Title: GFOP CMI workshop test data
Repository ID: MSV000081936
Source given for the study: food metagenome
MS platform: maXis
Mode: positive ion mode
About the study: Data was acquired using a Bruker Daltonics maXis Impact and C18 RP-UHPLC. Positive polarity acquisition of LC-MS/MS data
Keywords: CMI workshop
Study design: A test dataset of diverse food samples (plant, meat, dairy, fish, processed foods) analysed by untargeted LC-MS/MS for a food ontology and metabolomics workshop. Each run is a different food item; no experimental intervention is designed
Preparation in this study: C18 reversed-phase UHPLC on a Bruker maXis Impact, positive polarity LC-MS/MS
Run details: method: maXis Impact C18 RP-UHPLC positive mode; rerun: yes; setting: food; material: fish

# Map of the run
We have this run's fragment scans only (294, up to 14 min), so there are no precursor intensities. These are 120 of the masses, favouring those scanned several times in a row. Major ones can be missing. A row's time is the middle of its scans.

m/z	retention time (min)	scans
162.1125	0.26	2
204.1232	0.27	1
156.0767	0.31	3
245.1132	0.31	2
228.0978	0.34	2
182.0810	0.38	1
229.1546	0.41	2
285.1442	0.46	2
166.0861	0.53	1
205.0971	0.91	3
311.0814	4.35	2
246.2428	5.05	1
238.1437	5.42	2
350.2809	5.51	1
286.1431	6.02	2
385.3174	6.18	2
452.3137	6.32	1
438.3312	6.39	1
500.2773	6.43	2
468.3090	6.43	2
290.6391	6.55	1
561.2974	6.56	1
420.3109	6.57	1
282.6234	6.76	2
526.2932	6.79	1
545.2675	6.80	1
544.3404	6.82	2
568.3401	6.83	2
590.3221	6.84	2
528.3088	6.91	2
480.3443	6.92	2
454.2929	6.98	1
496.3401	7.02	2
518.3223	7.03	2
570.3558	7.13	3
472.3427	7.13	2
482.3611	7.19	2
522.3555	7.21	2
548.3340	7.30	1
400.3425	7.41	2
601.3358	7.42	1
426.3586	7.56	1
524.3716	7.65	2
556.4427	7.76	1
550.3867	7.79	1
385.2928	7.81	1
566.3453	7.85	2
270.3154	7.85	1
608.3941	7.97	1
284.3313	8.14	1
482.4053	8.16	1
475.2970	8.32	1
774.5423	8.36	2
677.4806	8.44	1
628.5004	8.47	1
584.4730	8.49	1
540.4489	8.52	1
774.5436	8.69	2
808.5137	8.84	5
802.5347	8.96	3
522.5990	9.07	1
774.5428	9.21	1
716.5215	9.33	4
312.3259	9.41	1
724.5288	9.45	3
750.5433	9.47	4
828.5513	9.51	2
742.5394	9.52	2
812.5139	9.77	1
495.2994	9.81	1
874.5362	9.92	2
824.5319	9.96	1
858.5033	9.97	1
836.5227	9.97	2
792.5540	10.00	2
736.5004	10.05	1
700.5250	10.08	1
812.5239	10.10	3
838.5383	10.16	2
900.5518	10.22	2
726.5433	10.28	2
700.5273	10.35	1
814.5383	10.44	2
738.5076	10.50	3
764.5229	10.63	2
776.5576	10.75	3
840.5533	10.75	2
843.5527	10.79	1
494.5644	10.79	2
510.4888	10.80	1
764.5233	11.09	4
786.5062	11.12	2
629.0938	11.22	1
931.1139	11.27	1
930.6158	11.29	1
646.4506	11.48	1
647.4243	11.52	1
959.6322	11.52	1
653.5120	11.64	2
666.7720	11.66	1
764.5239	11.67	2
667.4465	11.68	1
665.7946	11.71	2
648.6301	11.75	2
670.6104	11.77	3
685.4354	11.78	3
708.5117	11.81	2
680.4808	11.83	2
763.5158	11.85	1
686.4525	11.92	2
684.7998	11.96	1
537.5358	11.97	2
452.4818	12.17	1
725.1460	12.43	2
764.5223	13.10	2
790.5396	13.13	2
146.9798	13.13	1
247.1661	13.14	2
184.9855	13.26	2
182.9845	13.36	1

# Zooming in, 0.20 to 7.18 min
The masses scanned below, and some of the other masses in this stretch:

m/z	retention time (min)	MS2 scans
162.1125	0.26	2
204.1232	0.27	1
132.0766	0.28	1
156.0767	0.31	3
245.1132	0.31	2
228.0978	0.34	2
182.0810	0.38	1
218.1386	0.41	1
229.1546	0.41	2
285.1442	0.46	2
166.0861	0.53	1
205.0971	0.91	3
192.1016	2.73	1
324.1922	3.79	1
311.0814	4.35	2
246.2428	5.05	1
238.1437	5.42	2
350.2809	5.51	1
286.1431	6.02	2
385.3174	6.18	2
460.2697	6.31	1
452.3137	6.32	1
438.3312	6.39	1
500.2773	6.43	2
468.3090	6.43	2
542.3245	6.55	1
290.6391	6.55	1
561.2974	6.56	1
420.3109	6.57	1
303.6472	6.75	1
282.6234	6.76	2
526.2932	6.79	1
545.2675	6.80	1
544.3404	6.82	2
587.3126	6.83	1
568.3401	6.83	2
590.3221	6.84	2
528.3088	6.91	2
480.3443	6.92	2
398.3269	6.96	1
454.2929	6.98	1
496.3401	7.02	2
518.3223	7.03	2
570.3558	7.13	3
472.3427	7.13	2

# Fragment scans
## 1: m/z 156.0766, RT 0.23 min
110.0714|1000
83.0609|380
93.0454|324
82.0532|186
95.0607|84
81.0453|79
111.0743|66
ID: [M+H]+ of histidine (C6H9N3O2); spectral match. NC(Cc1cnc[nH]1)C(=O)O. (Carboxylic acids and derivatives).
Fragment ions:
  81.0453 C4H5N2+ (piece *Cc1cnc[nH]1)
  83.0609 C4H7N2+ (piece *Cc1cnc[nH]1)
  93.0454 C5H5N2+ loss of CH5NO2
  95.0607 C5H7N2+ loss of CH3NO2
  110.0714 C5H8N3+ histidine immonium

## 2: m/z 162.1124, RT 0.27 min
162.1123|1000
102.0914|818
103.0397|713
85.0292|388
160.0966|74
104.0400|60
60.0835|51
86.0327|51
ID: Composition C7H16NO3+; not identified further.
Fragment ions:
  85.0292 C4H5O2+
  102.0914 C5H12NO+ loss of C2H4O2
  103.0397 C4H7O3+ loss of C3H9N
  162.1123 C7H16NO3+ precursor

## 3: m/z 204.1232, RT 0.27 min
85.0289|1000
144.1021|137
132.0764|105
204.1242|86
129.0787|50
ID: Composition C9H18NO4+; not identified further.
Fragment ions:
  85.0289 C4H5O2+
  144.1021 C7H14NO2+ loss of C2H4O2
  204.1242 C9H18NO4+ precursor

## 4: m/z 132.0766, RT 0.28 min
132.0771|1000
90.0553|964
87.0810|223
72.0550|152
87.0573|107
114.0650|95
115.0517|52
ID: [M+H]+, C4H9N3O2, CN(CC(=O)O)C(=N)N, Creatine [level 2]. (Organic acids and derivatives > Carboxylic acids and derivatives).
Fragment ions:
  90.0553 C3H8NO2+ loss of CH2N2
  132.0771 C4H10N3O2+ precursor

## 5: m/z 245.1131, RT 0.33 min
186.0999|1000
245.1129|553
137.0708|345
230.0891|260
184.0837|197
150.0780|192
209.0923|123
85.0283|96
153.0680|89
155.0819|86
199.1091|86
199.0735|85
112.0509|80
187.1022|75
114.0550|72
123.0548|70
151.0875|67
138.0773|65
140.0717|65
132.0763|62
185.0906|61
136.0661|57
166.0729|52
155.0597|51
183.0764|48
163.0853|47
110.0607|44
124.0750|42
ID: Likely Palythine, COC1=C(NCC(=O)O)CC(O)(CO)CC1=N (C10H16N2O5, [M+H]+).
Possible structures for C10H16N2O5 [M+H]+ (probability):
  81% Palythine, COC1=C(NCC(=O)O)CC(O)(CO)CC1=N
  19% not listed
Fragment ions:
  85.0283 C4H5O2+
  110.0607 C6H8NO+
  114.0550 C5H8NO2+
  123.0548 C6H7N2O+
  124.0750 C7H10NO+
  137.0708 C7H9N2O+
  150.0780 C8H10N2O+•
  151.0875 C8H11N2O+ loss of C2H6O4
  155.0597 C10H7N2+
  155.0819 C7H11N2O2+ loss of C3H6O3
  183.0764 C8H11N2O3+ loss of C2H6O2
  209.0923 C10H13N2O3+ loss of 2 H2O
  230.0891 C9H14N2O5+•
  245.1129 C10H17N2O5+ precursor

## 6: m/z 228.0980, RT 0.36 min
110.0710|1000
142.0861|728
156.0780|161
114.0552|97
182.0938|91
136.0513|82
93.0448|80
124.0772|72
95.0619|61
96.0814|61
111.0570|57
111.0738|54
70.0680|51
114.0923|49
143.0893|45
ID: C9H14N3O4+; most likely C9H13N3O4 as [M+H]+. No structure assigned. Class: Carboxylic acids and derivatives.
Fragment ions:
  93.0448 C5H5N2+
  96.0814 C6H10N+
  110.0710 C5H8N3+
  114.0552 C5H8NO2+
  114.0923 C6H12NO+
  136.0513 C6H6N3O+ loss of C3H8O3
  142.0861 C7H12NO2+ loss of C2H2N2O2

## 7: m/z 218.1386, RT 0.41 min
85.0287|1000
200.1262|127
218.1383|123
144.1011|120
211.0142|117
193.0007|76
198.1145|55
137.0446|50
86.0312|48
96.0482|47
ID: Composition C10H20NO4+; not identified further.
Fragment ions:
  85.0287 C4H5O2+
  144.1011 C7H14NO2+ loss of C3H6O2
  218.1383 C10H20NO4+ precursor

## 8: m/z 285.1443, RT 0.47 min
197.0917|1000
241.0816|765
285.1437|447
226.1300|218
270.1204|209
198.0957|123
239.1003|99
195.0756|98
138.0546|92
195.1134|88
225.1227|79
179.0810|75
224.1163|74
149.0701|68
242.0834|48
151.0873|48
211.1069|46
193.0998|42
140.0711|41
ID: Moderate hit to Palythene, CC=CNC1=C(OC)C(=NCC(=O)O)CC(O)(CO)C1; C13H20N2O5 as [M+H]+. The formula is firmer than the structure. The spectrum does not separate it from CCC=NC1=C(OC)C(=NCC(=O)O)CC(O)(CO)C1. (Organic acids and derivatives > Carboxylic acids and derivatives).
Fragment ions:
  138.0546 C7H8NO2+
  179.0810 C9H11N2O2+
  195.1134 C10H15N2O2+ loss of C3H6O3
  197.0917 C9H13N2O3+ loss of C4H8O2
  226.1300 C11H18N2O3+•
  241.0816 C10H13N2O5+ loss of C3H8
  270.1204 C12H18N2O5+•
  285.1437 C13H21N2O5+ precursor

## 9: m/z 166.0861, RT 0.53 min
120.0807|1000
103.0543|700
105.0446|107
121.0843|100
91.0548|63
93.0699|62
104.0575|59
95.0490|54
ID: [M+H]+ of Phenylalanine (C9H11NO2); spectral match. NC(Cc1ccccc1)C(=O)O. Class: Carboxylic acids and derivatives.
Fragment ions:
  91.0548 C7H7+ benzyl/tropylium
  93.0699 C7H9+ (piece *Cc1ccccc1)
  95.0490 C6H7O+ loss of C3H5NO
  103.0543 C8H7+ loss of CH5NO2
  120.0807 C8H10N+ phenylalanine immonium

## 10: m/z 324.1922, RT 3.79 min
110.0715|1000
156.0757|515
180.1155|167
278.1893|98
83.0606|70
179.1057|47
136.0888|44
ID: C16H26N3O4+; most likely C16H25N3O4 as [M+H]+. No structure assigned. Class: Carboxylic acids and derivatives.
Possible structures for C16H25N3O4 [M+H]+ (probability):
  12% CCC(=O)CCCCCCC(=O)NC(Cc1cnc[nH]1)C(=O)O (in silico)
  4% CCCCCCCC(=O)CC(=O)NC(Cc1cnc[nH]1)C(=O)O (in silico)
  3% O=C(CCCCCCCC1CO1)NC(Cc1cnc[nH]1)C(=O)O (in silico)
  81% not listed
Fragment ions:
  83.0606 C4H7N2+
  110.0715 C5H8N3+

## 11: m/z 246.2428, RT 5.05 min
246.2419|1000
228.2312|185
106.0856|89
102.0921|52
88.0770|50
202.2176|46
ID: Composition C14H32NO2+; not identified further. Class: Fatty Acyls.
Fragment ions:
  228.2312 C14H30NO+ loss of H2O
  246.2419 C14H32NO2+ precursor

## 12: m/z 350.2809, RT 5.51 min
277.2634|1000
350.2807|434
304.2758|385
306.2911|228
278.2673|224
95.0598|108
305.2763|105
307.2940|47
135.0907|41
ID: C20H36N3O2+; most likely C20H35N3O2 as [M+H]+. No structure assigned.
Fragment ions:
  95.0598 C5H7N2+
  135.0907 C8H11N2+
  277.2634 C18H33N2+ loss of C2H3NO2
  304.2758 C19H34N3+ loss of CH2O2
  306.2911 C19H36N3+ loss of CO2
  350.2807 C20H36N3O2+ precursor

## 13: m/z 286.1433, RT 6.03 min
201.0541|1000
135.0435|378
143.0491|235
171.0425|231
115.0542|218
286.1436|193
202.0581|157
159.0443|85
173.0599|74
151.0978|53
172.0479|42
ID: [M+H]+, C17H19NO3, O=C(C=CC=Cc1ccc2c(c1)OCO2)N1CCCCC1, Piperine [level 2]. Belongs to Alkaloids and derivatives.
Fragment ions:
  115.0542 C9H7+
  135.0435 C8H7O2+
  143.0491 C10H7O+
  159.0443 C10H7O2+
  173.0599 C11H9O2+ (piece *C=CC=Cc1ccc2c(c1)OCO2)
  201.0541 C12H9O3+ (piece *C(=O)C=CC=Cc1ccc2c(c1)OCO2)
  286.1436 C17H20NO3+ precursor

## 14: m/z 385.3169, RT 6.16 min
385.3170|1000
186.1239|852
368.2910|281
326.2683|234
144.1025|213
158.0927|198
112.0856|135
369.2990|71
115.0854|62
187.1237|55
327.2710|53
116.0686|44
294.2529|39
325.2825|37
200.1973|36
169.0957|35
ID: Likely Ethyl lauroyl arginate, CCCCCCCCCCCC(=O)NC(CCCN=C(N)N)C(=O)OCC or a close isomer (C20H40N4O3, [M+H]+). Class: Carboxylic acids and derivatives.
Fragment ions:
  144.1025 C7H14NO2+
  158.0927 C6H12N3O2+
  186.1239 C8H16N3O2+
  187.1237 C12H15N2+
  294.2529 C17H32N3O+ loss of C3H9NO2
  326.2683 C19H36NO3+ loss of CH5N3
  368.2910 C20H38N3O3+ loss of NH3
  385.3170 C20H41N4O3+ precursor

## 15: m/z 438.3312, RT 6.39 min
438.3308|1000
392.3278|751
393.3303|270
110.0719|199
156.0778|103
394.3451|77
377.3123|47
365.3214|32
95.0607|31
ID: Best ion formula, uncertain: C24H44N3O4+. Class: Carboxylic acids and derivatives.
Possible structures for C24H43N3O4 [M+H]+ (probability):
  15% CCCCCCCCCCCCCCCCC(O)C(=O)NC(Cc1cnc[nH]1)C(=O)O (in silico)
  85% not listed
Fragment ions:
  95.0607 C5H7N2+
  110.0719 C5H8N3+
  392.3278 C23H42N3O2+ loss of CH2O2
  438.3308 C24H44N3O4+ precursor

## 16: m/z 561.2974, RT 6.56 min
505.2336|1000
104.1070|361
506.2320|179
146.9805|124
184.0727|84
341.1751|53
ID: Losses from the precursor: C4H8 to 505.2336. Small ions: 104.1070 C5H14NO+. No confident formula. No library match.

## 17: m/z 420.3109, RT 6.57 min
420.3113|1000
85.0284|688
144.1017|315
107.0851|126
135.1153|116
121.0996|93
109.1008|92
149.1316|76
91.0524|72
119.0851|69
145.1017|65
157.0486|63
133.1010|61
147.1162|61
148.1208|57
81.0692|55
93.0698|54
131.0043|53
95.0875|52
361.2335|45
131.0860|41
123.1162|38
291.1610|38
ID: Composition C25H42NO4+; not identified further.
Fragment ions:
  81.0692 C6H9+
  85.0284 C4H5O2+
  93.0698 C7H9+
  107.0851 C8H11+
  109.1008 C8H13+
  119.0851 C9H11+
  123.1162 C9H15+
  131.0860 C10H11+
  133.1010 C10H13+
  144.1017 C7H14NO2+
  145.1017 C11H13+
  147.1162 C11H15+
  149.1316 C11H17+
  157.0486 C7H9O4+
  420.3113 C25H42NO4+ precursor

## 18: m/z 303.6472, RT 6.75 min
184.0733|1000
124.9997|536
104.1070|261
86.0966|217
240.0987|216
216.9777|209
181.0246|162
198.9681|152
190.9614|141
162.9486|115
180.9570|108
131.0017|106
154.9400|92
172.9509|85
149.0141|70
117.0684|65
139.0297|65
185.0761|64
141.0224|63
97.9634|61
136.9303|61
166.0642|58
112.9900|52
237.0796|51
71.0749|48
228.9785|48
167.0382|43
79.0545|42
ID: Small ions: 86.0966 C5H12N+. No confident formula. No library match.

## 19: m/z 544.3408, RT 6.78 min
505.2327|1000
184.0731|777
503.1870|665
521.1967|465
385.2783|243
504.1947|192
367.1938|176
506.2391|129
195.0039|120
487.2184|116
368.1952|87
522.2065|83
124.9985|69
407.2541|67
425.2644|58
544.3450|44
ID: Composition C28H51NO7P+; not identified further. Much of the strong signal is not assigned to this ion.

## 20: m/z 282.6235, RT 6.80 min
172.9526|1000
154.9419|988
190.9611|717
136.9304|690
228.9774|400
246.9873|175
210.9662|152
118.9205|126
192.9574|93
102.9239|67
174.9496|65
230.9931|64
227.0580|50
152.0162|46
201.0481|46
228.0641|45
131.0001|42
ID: Likely inorganic or metal-containing ion.

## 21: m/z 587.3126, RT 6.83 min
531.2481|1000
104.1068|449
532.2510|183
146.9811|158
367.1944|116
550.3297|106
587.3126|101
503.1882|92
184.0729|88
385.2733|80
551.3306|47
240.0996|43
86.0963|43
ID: Losses from the precursor: C4H8 to 531.2481. Small ions: 104.1068 C5H14NO+. No confident formula. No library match.

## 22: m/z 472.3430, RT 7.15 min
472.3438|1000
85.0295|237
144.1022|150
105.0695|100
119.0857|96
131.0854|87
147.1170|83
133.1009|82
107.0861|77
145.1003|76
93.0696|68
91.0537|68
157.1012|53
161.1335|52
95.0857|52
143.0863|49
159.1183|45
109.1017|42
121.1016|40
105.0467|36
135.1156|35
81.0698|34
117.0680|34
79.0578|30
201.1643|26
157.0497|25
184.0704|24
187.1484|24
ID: Composition C29H46NO4+; not identified further.
Fragment ions:
  81.0698 C6H9+
  91.0537 C7H7+
  93.0696 C7H9+
  95.0857 C7H11+
  105.0695 C8H9+
  107.0861 C8H11+
  109.1017 C8H13+
  119.0857 C9H11+
  121.1016 C9H13+
  131.0854 C10H11+
  133.1009 C10H13+
  143.0863 C11H11+
  144.1022 C7H14NO2+
  145.1003 C11H13+
  147.1170 C11H15+
  157.0497 C7H9O4+
  157.1012 C12H13+
  187.1484 C14H19+
  201.1643 C15H21+
  472.3438 C29H46NO4+ precursor

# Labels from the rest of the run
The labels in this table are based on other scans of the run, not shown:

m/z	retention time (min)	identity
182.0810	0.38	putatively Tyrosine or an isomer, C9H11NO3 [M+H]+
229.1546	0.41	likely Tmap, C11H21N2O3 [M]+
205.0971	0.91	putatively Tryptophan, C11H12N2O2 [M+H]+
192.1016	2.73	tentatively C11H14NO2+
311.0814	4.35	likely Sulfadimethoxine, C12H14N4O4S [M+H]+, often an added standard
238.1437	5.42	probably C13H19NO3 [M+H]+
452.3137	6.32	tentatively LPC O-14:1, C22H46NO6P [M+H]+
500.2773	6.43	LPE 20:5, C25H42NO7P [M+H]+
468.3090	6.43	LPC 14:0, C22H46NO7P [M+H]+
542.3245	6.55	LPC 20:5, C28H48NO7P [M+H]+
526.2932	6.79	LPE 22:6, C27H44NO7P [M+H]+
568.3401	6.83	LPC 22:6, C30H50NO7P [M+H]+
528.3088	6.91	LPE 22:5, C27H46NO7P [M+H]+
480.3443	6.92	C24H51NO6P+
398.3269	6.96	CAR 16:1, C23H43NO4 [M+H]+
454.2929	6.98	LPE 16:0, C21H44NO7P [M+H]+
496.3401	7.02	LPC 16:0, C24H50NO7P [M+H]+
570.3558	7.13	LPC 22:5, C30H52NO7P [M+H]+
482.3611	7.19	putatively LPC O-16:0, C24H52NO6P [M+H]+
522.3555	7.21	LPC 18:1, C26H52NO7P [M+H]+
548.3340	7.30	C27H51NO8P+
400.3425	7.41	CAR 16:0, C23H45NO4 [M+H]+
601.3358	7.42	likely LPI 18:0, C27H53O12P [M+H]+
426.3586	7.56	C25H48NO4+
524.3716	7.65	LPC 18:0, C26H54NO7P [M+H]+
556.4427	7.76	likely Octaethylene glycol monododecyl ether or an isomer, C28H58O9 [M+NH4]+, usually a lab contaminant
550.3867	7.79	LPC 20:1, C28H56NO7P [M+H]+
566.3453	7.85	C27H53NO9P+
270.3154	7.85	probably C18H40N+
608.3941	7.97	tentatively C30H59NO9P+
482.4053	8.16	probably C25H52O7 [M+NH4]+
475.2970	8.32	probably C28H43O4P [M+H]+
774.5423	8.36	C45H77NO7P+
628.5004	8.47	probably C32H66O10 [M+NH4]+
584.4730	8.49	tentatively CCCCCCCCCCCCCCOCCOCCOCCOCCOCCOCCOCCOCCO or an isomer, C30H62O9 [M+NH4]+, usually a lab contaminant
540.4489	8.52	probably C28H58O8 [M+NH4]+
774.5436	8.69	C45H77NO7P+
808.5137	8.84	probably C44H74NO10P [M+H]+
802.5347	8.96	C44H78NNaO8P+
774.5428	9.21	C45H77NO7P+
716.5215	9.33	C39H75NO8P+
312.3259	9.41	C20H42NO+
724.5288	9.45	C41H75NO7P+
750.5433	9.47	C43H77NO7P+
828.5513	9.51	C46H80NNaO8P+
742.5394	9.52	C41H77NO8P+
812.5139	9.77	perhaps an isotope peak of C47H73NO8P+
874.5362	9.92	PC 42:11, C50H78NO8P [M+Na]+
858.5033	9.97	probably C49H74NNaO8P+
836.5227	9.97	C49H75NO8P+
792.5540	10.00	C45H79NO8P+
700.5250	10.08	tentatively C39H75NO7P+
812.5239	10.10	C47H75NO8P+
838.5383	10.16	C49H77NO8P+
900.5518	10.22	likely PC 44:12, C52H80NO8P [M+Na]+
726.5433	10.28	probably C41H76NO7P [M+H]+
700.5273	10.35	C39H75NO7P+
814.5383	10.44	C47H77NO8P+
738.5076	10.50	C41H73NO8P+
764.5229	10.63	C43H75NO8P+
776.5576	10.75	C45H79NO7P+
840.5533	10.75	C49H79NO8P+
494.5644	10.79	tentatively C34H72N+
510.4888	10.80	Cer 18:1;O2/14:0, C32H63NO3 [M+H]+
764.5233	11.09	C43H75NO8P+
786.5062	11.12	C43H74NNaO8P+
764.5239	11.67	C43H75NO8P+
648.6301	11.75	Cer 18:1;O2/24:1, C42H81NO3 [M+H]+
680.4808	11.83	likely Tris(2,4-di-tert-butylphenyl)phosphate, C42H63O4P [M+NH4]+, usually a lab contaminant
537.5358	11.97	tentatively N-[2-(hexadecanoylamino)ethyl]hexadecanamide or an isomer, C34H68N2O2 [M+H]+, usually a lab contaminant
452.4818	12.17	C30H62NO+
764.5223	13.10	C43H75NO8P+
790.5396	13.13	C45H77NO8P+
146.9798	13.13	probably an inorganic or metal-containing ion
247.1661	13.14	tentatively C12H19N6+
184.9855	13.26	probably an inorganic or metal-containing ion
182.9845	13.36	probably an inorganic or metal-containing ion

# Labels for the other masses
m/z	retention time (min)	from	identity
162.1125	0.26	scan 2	C7H16NO3+
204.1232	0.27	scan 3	C9H18NO4+
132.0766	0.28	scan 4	putatively Creatine, C4H9N3O2 [M+H]+
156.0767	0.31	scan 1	putatively histidine, C6H9N3O2 [M+H]+
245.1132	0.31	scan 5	likely Palythine, C10H16N2O5 [M+H]+
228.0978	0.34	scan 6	probably C9H13N3O4 [M+H]+
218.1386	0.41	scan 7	C10H20NO4+
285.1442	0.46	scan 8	tentatively Palythene or an isomer, C13H20N2O5 [M+H]+
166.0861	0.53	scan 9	putatively Phenylalanine, C9H11NO2 [M+H]+
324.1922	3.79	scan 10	probably C16H25N3O4 [M+H]+
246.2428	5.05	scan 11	C14H32NO2+
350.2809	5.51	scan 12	probably C20H35N3O2 [M+H]+
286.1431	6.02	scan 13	putatively Piperine, C17H19NO3 [M+H]+
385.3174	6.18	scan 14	likely Ethyl lauroyl arginate or an isomer, C20H40N4O3 [M+H]+
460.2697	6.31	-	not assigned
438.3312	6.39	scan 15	tentatively C24H44N3O4+
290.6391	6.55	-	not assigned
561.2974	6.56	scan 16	not assigned
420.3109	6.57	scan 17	C25H42NO4+
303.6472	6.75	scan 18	not assigned
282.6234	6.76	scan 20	probably an inorganic or metal-containing ion
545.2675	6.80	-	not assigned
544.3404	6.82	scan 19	probably C28H51NO7P+ (the spectrum may be mixed)
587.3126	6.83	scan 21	not assigned
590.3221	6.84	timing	probably [M+Na]+ of the molecule that gives 568.3401 (LPC 22:6)
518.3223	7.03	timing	probably [M+Na]+ of the molecule that gives 496.3401 (LPC 16:0)
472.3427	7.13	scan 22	C29H46NO4+
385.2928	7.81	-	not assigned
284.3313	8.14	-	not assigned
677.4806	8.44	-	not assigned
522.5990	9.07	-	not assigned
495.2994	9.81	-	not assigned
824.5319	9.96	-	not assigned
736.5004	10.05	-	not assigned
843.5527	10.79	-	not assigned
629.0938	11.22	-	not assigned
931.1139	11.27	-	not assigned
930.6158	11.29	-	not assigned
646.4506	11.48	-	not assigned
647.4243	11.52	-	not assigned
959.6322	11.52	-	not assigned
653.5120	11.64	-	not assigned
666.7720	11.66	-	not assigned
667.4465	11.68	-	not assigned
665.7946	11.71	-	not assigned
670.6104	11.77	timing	probably [M+Na]+ of the molecule that gives 648.6301 (Cer 18:1;O2/24:1)
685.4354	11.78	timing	probably [M+Na]+ of the molecule that gives 680.4808 (likely Tris(2,4-di-tert-butylphenyl)phosphate), usually a lab contaminant
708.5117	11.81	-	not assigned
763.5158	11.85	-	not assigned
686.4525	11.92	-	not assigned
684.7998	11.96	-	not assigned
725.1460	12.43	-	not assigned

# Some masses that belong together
- At 6.83 min, 2 masses probably come from one molecule, LPC 22:6 (C30H50NO7P): 568.3401 [M+H]+ and 590.3221 [M+Na]+.
- At 7.02 min, 2 masses probably come from one molecule, LPC 16:0 (C24H50NO7P): 496.3401 [M+H]+ and 518.3223 [M+Na]+.
- At 11.75 min, 2 masses probably come from one molecule, Cer 18:1;O2/24:1 (C42H81NO3): 648.6301 [M+H]+ and 670.6104 [M+Na]+.
- At 11.83 min, 2 masses probably come from one molecule, likely Tris(2,4-di-tert-butylphenyl)phosphate (C42H63O4P), usually a lab contaminant: 680.4808 [M+NH4]+ and 685.4354 [M+Na]+.